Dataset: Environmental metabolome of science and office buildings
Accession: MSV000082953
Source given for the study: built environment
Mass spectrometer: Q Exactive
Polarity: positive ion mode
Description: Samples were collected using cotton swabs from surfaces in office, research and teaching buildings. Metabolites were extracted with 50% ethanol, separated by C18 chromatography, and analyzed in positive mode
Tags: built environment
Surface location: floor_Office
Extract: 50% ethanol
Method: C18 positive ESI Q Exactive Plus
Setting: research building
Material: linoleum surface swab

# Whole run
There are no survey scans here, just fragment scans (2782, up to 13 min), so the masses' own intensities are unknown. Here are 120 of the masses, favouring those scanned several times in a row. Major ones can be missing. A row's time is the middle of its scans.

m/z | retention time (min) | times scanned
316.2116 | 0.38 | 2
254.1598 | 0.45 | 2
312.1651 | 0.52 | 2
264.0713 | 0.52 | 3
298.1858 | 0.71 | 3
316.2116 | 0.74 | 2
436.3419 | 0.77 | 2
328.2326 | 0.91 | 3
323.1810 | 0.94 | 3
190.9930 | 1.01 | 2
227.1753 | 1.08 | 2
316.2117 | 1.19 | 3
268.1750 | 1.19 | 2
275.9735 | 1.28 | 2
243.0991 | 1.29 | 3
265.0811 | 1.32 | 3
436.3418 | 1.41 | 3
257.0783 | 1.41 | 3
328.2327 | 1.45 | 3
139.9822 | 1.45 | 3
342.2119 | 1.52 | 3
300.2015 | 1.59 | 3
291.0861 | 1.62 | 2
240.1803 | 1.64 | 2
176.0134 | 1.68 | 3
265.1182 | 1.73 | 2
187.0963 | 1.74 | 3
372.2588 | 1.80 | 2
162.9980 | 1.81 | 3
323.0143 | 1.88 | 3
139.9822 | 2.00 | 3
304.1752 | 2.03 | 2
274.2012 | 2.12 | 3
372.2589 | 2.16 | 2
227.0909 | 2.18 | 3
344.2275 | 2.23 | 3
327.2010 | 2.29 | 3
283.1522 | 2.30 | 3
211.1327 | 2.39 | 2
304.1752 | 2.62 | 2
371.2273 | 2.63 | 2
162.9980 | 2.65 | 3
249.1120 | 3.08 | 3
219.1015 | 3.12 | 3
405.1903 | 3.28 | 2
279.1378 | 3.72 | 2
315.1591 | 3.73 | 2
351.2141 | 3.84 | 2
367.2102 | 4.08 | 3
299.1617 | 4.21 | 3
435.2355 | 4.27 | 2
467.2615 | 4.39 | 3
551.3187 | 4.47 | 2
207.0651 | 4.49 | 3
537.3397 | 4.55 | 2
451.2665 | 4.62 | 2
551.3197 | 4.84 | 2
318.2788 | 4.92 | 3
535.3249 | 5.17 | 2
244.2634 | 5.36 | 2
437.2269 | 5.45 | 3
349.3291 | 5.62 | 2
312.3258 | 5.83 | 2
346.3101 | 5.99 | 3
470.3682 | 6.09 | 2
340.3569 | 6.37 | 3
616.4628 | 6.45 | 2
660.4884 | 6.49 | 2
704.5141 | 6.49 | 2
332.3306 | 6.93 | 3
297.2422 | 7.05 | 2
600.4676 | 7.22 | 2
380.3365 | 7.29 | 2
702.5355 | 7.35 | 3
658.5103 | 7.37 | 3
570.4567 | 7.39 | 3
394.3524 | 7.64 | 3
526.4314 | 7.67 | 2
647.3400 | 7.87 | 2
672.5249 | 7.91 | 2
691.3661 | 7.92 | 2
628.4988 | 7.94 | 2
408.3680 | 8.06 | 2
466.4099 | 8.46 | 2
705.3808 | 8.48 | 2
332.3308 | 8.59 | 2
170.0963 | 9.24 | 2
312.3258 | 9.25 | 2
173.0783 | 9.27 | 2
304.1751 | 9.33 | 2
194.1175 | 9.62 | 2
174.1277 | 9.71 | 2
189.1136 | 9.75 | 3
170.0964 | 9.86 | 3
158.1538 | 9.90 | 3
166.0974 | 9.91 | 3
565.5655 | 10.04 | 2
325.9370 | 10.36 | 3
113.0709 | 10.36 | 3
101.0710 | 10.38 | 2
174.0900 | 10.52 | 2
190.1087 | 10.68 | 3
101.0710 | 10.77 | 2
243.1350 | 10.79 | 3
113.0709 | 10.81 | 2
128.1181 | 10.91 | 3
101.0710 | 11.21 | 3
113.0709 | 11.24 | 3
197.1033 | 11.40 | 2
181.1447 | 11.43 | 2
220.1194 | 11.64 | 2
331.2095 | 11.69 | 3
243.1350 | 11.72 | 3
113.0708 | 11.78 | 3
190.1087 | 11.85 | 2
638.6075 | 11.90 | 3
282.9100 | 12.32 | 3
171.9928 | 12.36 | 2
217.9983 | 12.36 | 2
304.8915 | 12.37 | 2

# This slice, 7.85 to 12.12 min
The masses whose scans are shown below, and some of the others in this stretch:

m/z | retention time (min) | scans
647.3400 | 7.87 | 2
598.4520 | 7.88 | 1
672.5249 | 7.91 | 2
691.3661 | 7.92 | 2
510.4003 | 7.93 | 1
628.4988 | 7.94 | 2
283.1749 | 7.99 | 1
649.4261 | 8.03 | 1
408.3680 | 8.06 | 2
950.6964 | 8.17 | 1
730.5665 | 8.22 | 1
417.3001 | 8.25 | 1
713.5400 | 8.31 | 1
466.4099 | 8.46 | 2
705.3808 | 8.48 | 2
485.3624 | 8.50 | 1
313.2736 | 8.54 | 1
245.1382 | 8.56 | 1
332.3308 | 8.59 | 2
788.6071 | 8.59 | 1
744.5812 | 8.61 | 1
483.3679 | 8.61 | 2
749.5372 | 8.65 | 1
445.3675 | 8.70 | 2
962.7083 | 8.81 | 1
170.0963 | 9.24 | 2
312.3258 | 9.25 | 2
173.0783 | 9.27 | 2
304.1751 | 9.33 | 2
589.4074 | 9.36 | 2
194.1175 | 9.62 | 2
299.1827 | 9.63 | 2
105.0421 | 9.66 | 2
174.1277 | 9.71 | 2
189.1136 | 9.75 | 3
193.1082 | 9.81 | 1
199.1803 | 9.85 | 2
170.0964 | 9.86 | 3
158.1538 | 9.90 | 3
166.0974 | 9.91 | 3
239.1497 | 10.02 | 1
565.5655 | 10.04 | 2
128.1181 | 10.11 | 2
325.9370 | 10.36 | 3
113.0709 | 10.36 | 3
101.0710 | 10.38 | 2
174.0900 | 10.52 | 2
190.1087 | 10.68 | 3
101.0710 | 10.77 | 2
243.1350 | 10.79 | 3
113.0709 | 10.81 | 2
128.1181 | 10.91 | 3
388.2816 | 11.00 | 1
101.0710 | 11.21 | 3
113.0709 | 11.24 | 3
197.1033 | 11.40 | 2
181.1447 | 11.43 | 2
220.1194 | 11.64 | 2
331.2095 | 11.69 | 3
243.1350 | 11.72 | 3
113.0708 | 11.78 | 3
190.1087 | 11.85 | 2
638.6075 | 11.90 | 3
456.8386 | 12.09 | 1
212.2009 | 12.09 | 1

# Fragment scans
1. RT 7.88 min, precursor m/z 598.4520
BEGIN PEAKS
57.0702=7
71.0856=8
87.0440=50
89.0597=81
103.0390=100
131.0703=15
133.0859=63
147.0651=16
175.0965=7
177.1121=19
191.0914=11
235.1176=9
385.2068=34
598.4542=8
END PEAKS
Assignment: Likely formula C30H60O10 ([M+NH4]+, ion C30H64NO10+). Estimated probability 0.96.
Peak assignments: 598.4542 C30H64NO10+ precursor; 385.2068 C16H33O10+; 235.1176 C10H19O6+; 191.0914 C8H15O5+; 177.1121 C8H17O4+; 175.0965 C8H15O4+; 147.0651 C6H11O4+; 133.0859 C6H13O3+; 131.0703 C6H11O3+; 103.0390 C4H7O3+; 89.0597 C4H9O2+; 87.0440 C4H7O2+; 71.0856 C5H11+; 57.0702 C4H9+

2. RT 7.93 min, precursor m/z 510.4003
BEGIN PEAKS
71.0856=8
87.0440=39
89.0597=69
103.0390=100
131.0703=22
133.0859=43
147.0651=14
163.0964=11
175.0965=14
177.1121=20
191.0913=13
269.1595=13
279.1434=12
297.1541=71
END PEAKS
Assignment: Likely formula C26H52O8 ([M+NH4]+, ion C26H56NO8+). Estimated probability 0.91.
Chance of each structure for C26H52O8 [M+NH4]+: CCCCCCCCCCCCCCOCCOCCOCCOCCOCCOCC(=O)O, p=0.13; other, p=0.87
Peak assignments: 297.1541 C12H25O8+; 279.1434 C12H23O7+; 269.1595 C11H25O7+; 191.0913 C8H15O5+; 177.1121 C8H17O4+; 175.0965 C8H15O4+; 163.0964 C7H15O4+; 147.0651 C6H11O4+; 133.0859 C6H13O3+; 131.0703 C6H11O3+; 103.0390 C4H7O3+; 89.0597 C4H9O2+; 87.0440 C4H7O2+; 71.0856 C5H11+

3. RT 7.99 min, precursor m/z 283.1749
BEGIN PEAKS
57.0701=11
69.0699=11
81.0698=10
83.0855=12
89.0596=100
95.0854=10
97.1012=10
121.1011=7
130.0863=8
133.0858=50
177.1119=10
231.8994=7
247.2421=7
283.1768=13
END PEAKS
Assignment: Composition C12H27O7+; not identified further. May be an in-source fragment. Estimated probability 1.00.
Peak assignments: 283.1768 C12H27O7+ precursor; 177.1119 C8H17O4+ (C4H10O3 lost); 133.0858 C6H13O3+ (C6H14O4 lost); 121.1011 C9H13+; 97.1012 C7H13+; 95.0854 C7H11+; 89.0596 C4H9O2+ (C8H18O5 lost); 83.0855 C6H11+; 81.0698 C6H9+; 69.0699 C5H9+; 57.0701 C4H9+

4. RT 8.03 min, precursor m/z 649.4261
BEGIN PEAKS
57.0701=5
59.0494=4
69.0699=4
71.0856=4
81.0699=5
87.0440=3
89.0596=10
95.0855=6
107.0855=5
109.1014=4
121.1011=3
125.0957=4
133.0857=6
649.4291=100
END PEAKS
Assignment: Tentative composition C32H66KO10+. This ion alone may not settle the call. Estimated probability 0.67.
Peak assignments: 649.4291 C32H66KO10+ precursor; 133.0857 C6H13O3+; 125.0957 C8H13O+; 121.1011 C9H13+; 109.1014 C8H13+; 107.0855 C8H11+; 95.0855 C7H11+; 89.0596 C4H9O2+; 87.0440 C4H7O2+; 81.0699 C6H9+; 71.0856 C5H11+; 69.0699 C5H9+; 59.0494 C3H7O+; 57.0701 C4H9+

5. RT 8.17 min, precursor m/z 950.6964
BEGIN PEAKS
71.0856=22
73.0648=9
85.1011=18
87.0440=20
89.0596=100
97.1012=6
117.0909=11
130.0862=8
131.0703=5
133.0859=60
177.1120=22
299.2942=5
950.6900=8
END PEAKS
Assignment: Likely formula C47H96O17 ([M+NH4]+, ion C47H100NO17+). Estimated probability 0.95.
Chance of each structure for C47H96O17 [M+NH4]+: CCCCCCCCCCCCCCCOCCOCCOCCOCCOCCOCCOCCOCCOCCOCCOCCOCCOCCOCCOCCOCCO, p=0.29; other, p=0.71
Peak assignments: 950.6900 C47H100NO17+ precursor; 299.2942 C19H39O2+; 177.1120 C8H17O4+; 133.0859 C6H13O3+; 131.0703 C6H11O3+; 117.0909 C6H13O2+; 97.1012 C7H13+; 89.0596 C4H9O2+; 87.0440 C4H7O2+; 85.1011 C6H13+; 73.0648 C4H9O+; 71.0856 C5H11+

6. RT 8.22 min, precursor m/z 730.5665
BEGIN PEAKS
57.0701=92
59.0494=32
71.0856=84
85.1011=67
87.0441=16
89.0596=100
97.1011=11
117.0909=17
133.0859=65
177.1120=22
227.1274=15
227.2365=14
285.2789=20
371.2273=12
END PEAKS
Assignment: Likely formula C37H76O12 ([M+NH4]+, ion C37H80NO12+). Estimated probability 0.97. Likely class: Organooxygen compounds.
Chance of each structure for C37H76O12 [M+NH4]+: CCCCCCCCCCCCOCC(C)OCC(C)OCC(C)OCCOCCOCCOCCOCCOCCOCCOCCO (in silico), p=0.12; CCCCCCCCCCCCCCCOCCOCCOCCOCCOCCOCCOCCOCCOCCOCCOCCO, p=0.06; other, p=0.82
Peak assignments: 371.2273 C16H35O9+; 285.2789 C18H37O2+; 227.2365 C15H31O+; 227.1274 C12H19O4+; 177.1120 C8H17O4+; 133.0859 C6H13O3+; 117.0909 C6H13O2+; 97.1011 C7H13+; 89.0596 C4H9O2+; 87.0441 C4H7O2+; 85.1011 C6H13+; 71.0856 C5H11+; 59.0494 C3H7O+; 57.0701 C4H9+

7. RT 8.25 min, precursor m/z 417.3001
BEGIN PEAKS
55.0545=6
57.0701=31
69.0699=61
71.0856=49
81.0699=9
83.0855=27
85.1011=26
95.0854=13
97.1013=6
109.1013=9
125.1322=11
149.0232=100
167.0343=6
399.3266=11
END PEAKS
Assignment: Tentative composition C26H41O4+. Estimated probability 0.57.
Peak assignments: 167.0343 C8H7O4+; 149.0232 C8H5O3+; 125.1322 C9H17+; 109.1013 C8H13+; 97.1013 C7H13+; 95.0854 C7H11+; 85.1011 C6H13+; 83.0855 C6H11+; 81.0699 C6H9+; 71.0856 C5H11+; 69.0699 C5H9+; 57.0701 C4H9+; 55.0545 C4H7+

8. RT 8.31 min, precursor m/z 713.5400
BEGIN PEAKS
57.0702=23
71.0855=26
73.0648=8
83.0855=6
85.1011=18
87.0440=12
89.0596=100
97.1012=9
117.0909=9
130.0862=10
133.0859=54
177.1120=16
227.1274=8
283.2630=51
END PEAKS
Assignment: Likely formula C37H76O12 ([M+H]+, ion C37H77O12+). Estimated probability 0.88. Likely class: Organooxygen compounds.
Chance of each structure for C37H76O12 [M+H]+: CCCCCCCCCCCCCCCOCCOCCOCCOCCOCCOCCOCCOCCOCCOCCOCCO, p=0.44; other, p=0.56
Peak assignments: 283.2630 C18H35O2+; 227.1274 C12H19O4+; 177.1120 C8H17O4+; 133.0859 C6H13O3+; 117.0909 C6H13O2+; 97.1012 C7H13+; 89.0596 C4H9O2+; 87.0440 C4H7O2+; 85.1011 C6H13+; 83.0855 C6H11+; 73.0648 C4H9O+; 71.0855 C5H11+; 57.0702 C4H9+

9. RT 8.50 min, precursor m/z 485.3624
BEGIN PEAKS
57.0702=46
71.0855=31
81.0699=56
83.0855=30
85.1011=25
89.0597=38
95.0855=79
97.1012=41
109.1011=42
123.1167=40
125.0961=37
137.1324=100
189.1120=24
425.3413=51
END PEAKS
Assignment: Composition C31H49O4+; not identified further. Estimated probability 0.98.
Peak assignments: 425.3413 C29H45O2+ (C2H4O2 lost); 189.1120 C9H17O4+; 137.1324 C10H17+; 125.0961 C8H13O+; 123.1167 C9H15+; 109.1011 C8H13+; 97.1012 C7H13+; 95.0855 C7H11+; 85.1011 C6H13+; 83.0855 C6H11+; 81.0699 C6H9+; 71.0855 C5H11+; 57.0702 C4H9+

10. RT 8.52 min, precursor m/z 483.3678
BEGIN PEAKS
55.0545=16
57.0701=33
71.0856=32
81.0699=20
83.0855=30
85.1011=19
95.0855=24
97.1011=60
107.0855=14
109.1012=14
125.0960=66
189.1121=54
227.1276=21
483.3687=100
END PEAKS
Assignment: Tentative composition C28H51O6+. May be an in-source fragment. Estimated probability 0.66.
Peak assignments: 483.3687 C28H51O6+ precursor; 227.1276 C12H19O4+; 189.1121 C9H17O4+; 125.0960 C8H13O+; 109.1012 C8H13+; 107.0855 C8H11+; 97.1011 C7H13+; 95.0855 C7H11+; 85.1011 C6H13+; 83.0855 C6H11+; 81.0699 C6H9+; 71.0856 C5H11+; 57.0701 C4H9+; 55.0545 C4H7+

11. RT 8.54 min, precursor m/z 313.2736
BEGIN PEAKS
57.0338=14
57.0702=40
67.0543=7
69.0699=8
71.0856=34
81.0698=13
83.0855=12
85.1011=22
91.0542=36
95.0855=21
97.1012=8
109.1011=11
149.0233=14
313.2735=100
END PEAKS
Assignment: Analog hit: MG 14:0 | [M+H-H2O]+ | delta +28.0313 | +C2H4. That gives C19H37O3+. Suggests C2H4 more (chain two carbons longer, or two methyls). The link is tentative.
Peak assignments: 313.2735 C19H37O3+ precursor; 109.1011 C8H13+; 97.1012 C7H13+; 95.0855 C7H11+; 85.1011 C6H13+; 83.0855 C6H11+; 81.0698 C6H9+; 71.0856 C5H11+; 69.0699 C5H9+; 67.0543 C5H7+; 57.0702 C4H9+; 57.0338 C3H5O+

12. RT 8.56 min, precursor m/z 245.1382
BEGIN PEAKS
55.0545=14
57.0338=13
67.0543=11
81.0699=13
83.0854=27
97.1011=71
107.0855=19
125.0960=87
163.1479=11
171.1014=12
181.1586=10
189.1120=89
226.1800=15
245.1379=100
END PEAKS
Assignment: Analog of Diethyl 2-methyl-3-oxosuccinate (CCOC(=O)C(=O)C(C)C(=O)OCC); mass difference +42.0470, +C3H6. Likely C12H20O5, observed as [M+H]+. The formula is firmer than the structure.
Peak assignments: 245.1379 C12H21O5+ precursor; 189.1120 C9H17O4+ (C3H4O lost); 171.1014 C9H15O3+ (C3H6O2 lost); 125.0960 C8H13O+ (C4H8O4 lost); 107.0855 C8H11+ (C4H10O5 lost); 97.1011 C7H13+ (C5H8O5 lost); 83.0854 C6H11+ (C6H10O5 lost); 81.0699 C6H9+ (C6H12O5 lost); 67.0543 C5H7+ (C7H14O5 lost); 57.0338 C3H5O+ (C9H16O4 lost); 55.0545 C4H7+ (C8H14O5 lost)

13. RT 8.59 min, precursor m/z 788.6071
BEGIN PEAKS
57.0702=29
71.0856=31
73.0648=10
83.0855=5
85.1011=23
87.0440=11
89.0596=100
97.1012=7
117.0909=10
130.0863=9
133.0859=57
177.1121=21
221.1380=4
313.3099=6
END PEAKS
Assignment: Likely formula C40H82O13 ([M+NH4]+, ion C40H86NO13+). Estimated probability 0.96. Likely class: Organooxygen compounds.
Chance of each structure for C40H82O13 [M+NH4]+: CCCCCCCCCCCCCCCCOCCOCCOCCOCCOCCOCCOCCOCCOCCOCCOCCOCCO, p=0.48; CCCCCCCCCCCCC(CC)COCCOCCOCCOCCOCCOCCOCCOCCOCCOCCOCCOCCO, p=0.03; other, p=0.49
Peak assignments: 313.3099 C20H41O2+; 221.1380 C10H21O5+; 177.1121 C8H17O4+; 133.0859 C6H13O3+; 117.0909 C6H13O2+; 97.1012 C7H13+; 89.0596 C4H9O2+; 87.0440 C4H7O2+; 85.1011 C6H13+; 83.0855 C6H11+; 73.0648 C4H9O+; 71.0856 C5H11+; 57.0702 C4H9+

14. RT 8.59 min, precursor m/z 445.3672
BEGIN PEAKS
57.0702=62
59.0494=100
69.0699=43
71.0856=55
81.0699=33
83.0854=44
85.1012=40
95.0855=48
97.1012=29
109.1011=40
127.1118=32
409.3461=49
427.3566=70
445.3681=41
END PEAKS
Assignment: Likely formula C29H48O3 ([M+H]+, ion C29H49O3+). Estimated probability 0.91. Likely class: Steroids and steroid derivatives.
Chance of each structure for C29H48O3 [M+H]+: CCC(CCC(C)C1CCC2C3CC(O)(O)C4=CC(=O)CCC4(C)C3CCC12C)C(C)C (in silico), p=0.08; CCC(CCC(C)C1CCC2C3CC(OO)C4=CC(=O)CCC4(C)C3CCC12C)C(C)C, p=0.04; other, p=0.88
Peak assignments: 445.3681 C29H49O3+ precursor; 427.3566 C29H47O2+ (H2O lost); 409.3461 C29H45O+ (2 H2O lost); 127.1118 C8H15O+; 109.1011 C8H13+; 97.1012 C7H13+; 95.0855 C7H11+; 85.1012 C6H13+; 83.0854 C6H11+; 81.0699 C6H9+; 71.0856 C5H11+; 69.0699 C5H9+; 59.0494 C3H7O+; 57.0702 C4H9+

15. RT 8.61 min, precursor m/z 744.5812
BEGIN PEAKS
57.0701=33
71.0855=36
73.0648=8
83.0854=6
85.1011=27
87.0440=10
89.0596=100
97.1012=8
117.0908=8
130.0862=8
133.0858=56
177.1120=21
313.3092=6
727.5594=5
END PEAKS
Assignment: Likely formula C38H78O12 ([M+NH4]+, ion C38H82NO12+). Estimated probability 0.99. Likely class: Organooxygen compounds.
Chance of each structure for C38H78O12 [M+NH4]+: CCCCCCCCCCCCCCCCOCCOCCOCCOCCOCCOCCOCCOCCOCCOCCOCCO, p=0.44; other, p=0.56
Peak assignments: 313.3092 C20H41O2+; 177.1120 C8H17O4+; 133.0858 C6H13O3+; 117.0908 C6H13O2+; 97.1012 C7H13+; 89.0596 C4H9O2+; 87.0440 C4H7O2+; 85.1011 C6H13+; 83.0854 C6H11+; 73.0648 C4H9O+; 71.0855 C5H11+; 57.0701 C4H9+

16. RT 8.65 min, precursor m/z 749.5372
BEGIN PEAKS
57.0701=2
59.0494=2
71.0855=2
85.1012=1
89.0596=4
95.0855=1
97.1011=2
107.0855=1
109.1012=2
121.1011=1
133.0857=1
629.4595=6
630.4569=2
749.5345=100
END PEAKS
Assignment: Elutes with scan 15, and the two masses fit one molecule, C38H78O12, as [M+NH4]+ there and [M+Na]+ here. Tentatively CCCCCCCCCCCCCCCCOCCOCCOCCOCCOCCOCCOCCOCCOCCOCCOCCO or a related isomer (C38H78O12, [M+Na]+). Estimated probability 0.51. Likely class: Organooxygen compounds. This ion alone may not settle the call.
Peak assignments: 749.5345 C38H78NaO12+ precursor; 133.0857 C6H13O3+; 121.1011 C9H13+; 109.1012 C8H13+; 107.0855 C8H11+; 97.1011 C7H13+; 95.0855 C7H11+; 89.0596 C4H9O2+; 85.1012 C6H13+; 71.0855 C5H11+; 59.0494 C3H7O+; 57.0701 C4H9+

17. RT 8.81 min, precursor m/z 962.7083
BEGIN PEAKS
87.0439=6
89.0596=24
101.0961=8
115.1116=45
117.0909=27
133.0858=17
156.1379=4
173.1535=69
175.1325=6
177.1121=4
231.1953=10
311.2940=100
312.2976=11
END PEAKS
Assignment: Fragments with one fitting formula: 173.1535 C10H21O2+, 133.0858 C6H13O3+, 117.0909 C6H13O2+, 115.1116 C7H15O+, 101.0961 C6H13O+, 89.0596 C4H9O2+, 87.0439 C4H7O2+. Possible markers: 133.0858 (polyethylene glycol unit), 89.0596 (polyethylene glycol unit).

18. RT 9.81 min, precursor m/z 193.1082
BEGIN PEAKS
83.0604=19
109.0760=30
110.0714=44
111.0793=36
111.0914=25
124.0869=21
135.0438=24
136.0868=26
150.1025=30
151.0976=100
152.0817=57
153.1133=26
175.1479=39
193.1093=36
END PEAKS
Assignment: Tentative composition C9H13N4O+. Estimated probability 0.63.
Peak assignments: 193.1093 C9H13N4O+ precursor; 152.0817 C7H10N3O+ (C2H3N lost); 151.0976 C7H11N4+ (C2H2O lost); 150.1025 C8H12N3+ (HNCO lost); 136.0868 C7H10N3+ (C2H3NO lost); 124.0869 C6H10N3+ (C3H3NO lost); 111.0914 C6H11N2+ (C3H2N2O lost); 110.0714 C5H8N3+ (C4H5NO lost); 109.0760 C6H9N2+ (C3H4N2O lost); 83.0604 C4H7N2+ (C5H6N2O lost)

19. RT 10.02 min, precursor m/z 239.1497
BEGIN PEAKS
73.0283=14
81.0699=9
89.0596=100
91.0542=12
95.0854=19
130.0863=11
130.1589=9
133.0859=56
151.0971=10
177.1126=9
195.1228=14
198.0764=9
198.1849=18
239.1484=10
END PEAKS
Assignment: Tentatively pentaethylene glycol, OCCOCCOCCOCCOCCO (C10H22O6, [M+H]+). This scan alone may not settle the call. Estimated probability 0.69.
Chance of each structure for C10H22O6 [M+H]+: pentaethylene glycol, OCCOCCOCCOCCOCCO, p=0.69; other, p=0.31
Peak assignments: 239.1484 C10H23O6+ precursor; 195.1228 C8H19O5+ (C2H4O lost); 177.1126 C8H17O4+ (C2H6O2 lost); 151.0971 C6H15O4+ (C4H8O2 lost); 133.0859 C6H13O3+ (C4H10O3 lost); 95.0854 C7H11+; 91.0542 C7H7+; 89.0596 C4H9O2+ (C6H14O4 lost); 81.0699 C6H9+; 73.0283 C3H5O2+

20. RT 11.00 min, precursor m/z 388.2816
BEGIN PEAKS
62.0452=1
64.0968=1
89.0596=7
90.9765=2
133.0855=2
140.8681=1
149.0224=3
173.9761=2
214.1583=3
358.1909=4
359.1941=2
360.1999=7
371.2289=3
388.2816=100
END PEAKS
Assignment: Fragments with one fitting formula: 133.0855 C6H13O3+, 89.0596 C4H9O2+. Possible markers: 133.0855 (polyethylene glycol unit), 89.0596 (polyethylene glycol unit).

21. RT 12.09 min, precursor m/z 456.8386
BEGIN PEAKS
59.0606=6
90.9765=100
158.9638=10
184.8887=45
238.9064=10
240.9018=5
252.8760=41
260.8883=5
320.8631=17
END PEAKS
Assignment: Likely inorganic or metal-containing ion. Estimated probability 0.80.

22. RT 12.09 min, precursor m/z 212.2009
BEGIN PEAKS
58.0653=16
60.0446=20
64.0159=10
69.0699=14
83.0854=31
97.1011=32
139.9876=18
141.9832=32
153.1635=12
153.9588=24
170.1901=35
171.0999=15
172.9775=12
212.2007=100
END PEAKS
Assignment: Composition C13H26NO+; not identified further. Estimated probability 0.97.
Chance of each structure for C13H25NO [M+H]+: N-Ethyl-4-menthane-3-carboxamide, CCNC(=O)C1CC(C)CCC1C(C)C, p=0.17; other, p=0.83
Peak assignments: 212.2007 C13H26NO+ precursor; 170.1901 C11H24N+ (C2H2O lost); 153.1635 C11H21+ (C2H5NO lost); 97.1011 C7H13+ (C6H13NO lost); 83.0854 C6H11+ (C7H15NO lost); 69.0699 C5H9+ (C8H17NO lost); 60.0446 C2H6NO+ (C11H20 lost); 58.0653 C3H8N+ (C10H18O lost)

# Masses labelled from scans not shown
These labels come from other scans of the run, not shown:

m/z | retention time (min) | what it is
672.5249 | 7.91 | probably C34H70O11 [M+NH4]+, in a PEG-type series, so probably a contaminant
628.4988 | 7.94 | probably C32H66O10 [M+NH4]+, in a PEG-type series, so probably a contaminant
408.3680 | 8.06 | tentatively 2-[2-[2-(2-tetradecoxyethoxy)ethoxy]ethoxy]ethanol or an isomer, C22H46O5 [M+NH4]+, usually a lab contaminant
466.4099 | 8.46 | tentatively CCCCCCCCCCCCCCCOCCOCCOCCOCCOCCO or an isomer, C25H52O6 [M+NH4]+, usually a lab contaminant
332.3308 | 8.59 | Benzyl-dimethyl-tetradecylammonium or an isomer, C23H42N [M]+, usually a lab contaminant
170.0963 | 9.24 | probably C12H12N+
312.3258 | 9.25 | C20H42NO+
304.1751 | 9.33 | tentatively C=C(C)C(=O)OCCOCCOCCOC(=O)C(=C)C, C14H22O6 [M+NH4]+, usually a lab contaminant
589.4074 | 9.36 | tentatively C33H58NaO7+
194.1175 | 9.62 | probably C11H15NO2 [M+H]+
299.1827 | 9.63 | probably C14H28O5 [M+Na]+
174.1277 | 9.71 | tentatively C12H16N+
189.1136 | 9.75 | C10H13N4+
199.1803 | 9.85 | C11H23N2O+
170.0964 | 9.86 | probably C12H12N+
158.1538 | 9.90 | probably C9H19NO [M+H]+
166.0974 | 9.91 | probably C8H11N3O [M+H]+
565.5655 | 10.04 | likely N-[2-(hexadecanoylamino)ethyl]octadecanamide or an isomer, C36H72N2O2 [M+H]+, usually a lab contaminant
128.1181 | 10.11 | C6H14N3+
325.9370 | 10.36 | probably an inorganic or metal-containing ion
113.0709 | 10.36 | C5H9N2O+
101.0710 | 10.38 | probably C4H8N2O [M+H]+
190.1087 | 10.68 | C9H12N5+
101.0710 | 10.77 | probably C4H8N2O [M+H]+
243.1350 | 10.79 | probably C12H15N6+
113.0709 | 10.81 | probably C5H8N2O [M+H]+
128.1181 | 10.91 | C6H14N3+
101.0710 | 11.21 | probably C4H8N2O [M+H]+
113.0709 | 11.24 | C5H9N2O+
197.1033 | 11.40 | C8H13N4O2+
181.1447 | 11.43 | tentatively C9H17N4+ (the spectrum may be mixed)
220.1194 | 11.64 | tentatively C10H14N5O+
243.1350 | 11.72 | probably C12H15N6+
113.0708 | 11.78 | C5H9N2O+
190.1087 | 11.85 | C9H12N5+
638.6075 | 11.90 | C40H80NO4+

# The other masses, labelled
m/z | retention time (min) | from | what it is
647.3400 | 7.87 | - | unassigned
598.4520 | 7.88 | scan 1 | probably C30H60O10 [M+NH4]+, in a PEG-type series, so probably a contaminant
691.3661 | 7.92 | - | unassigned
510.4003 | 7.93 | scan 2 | probably C26H52O8 [M+NH4]+, in a PEG-type series, so probably a contaminant
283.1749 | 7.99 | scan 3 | C12H27O7+
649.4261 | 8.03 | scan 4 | tentatively C32H66KO10+
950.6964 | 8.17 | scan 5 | probably C47H96O17 [M+NH4]+, in a PEG-type series, so probably a contaminant
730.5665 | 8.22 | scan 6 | probably C37H76O12 [M+NH4]+, in a PEG-type series, so probably a contaminant
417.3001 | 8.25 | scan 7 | tentatively C26H41O4+
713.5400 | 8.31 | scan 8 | probably C37H76O12 [M+H]+
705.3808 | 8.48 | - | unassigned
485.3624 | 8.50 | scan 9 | C31H49O4+
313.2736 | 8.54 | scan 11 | C19H37O3+
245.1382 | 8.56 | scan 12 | probably C12H20O5 [M+H]+
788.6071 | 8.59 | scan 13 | probably C40H82O13 [M+NH4]+, in a PEG-type series, so probably a contaminant
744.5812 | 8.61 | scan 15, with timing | probably [M+NH4]+ of the molecule that gives 749.5372 (C38H78O12), usually a lab contaminant
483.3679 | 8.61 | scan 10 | tentatively C28H51O6+
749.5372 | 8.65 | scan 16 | tentatively CCCCCCCCCCCCCCCCOCCOCCOCCOCCOCCOCCOCCOCCOCCOCCOCCO or an isomer, C38H78O12 [M+Na]+, usually a lab contaminant
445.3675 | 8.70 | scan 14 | probably C29H48O3 [M+H]+
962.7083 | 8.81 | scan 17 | unassigned
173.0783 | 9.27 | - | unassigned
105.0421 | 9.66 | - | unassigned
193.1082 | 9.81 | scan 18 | tentatively C9H13N4O+
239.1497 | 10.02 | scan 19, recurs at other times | tentatively pentaethylene glycol, C10H22O6 [M+H]+, usually a lab contaminant (perhaps background, or a peak's tail)
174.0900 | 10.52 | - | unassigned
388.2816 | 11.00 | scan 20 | unassigned
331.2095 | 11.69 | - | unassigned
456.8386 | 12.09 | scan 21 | probably an inorganic or metal-containing ion
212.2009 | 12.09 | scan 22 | C13H26NO+

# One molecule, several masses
- At 8.65 min, 2 masses probably come from one molecule, tentatively CCCCCCCCCCCCCCCCOCCOCCOCCOCCOCCOCCOCCOCCOCCOCCOCCO or an isomer (C38H78O12), usually a lab contaminant: 749.5372 [M+Na]+ and 744.5812 [M+NH4]+.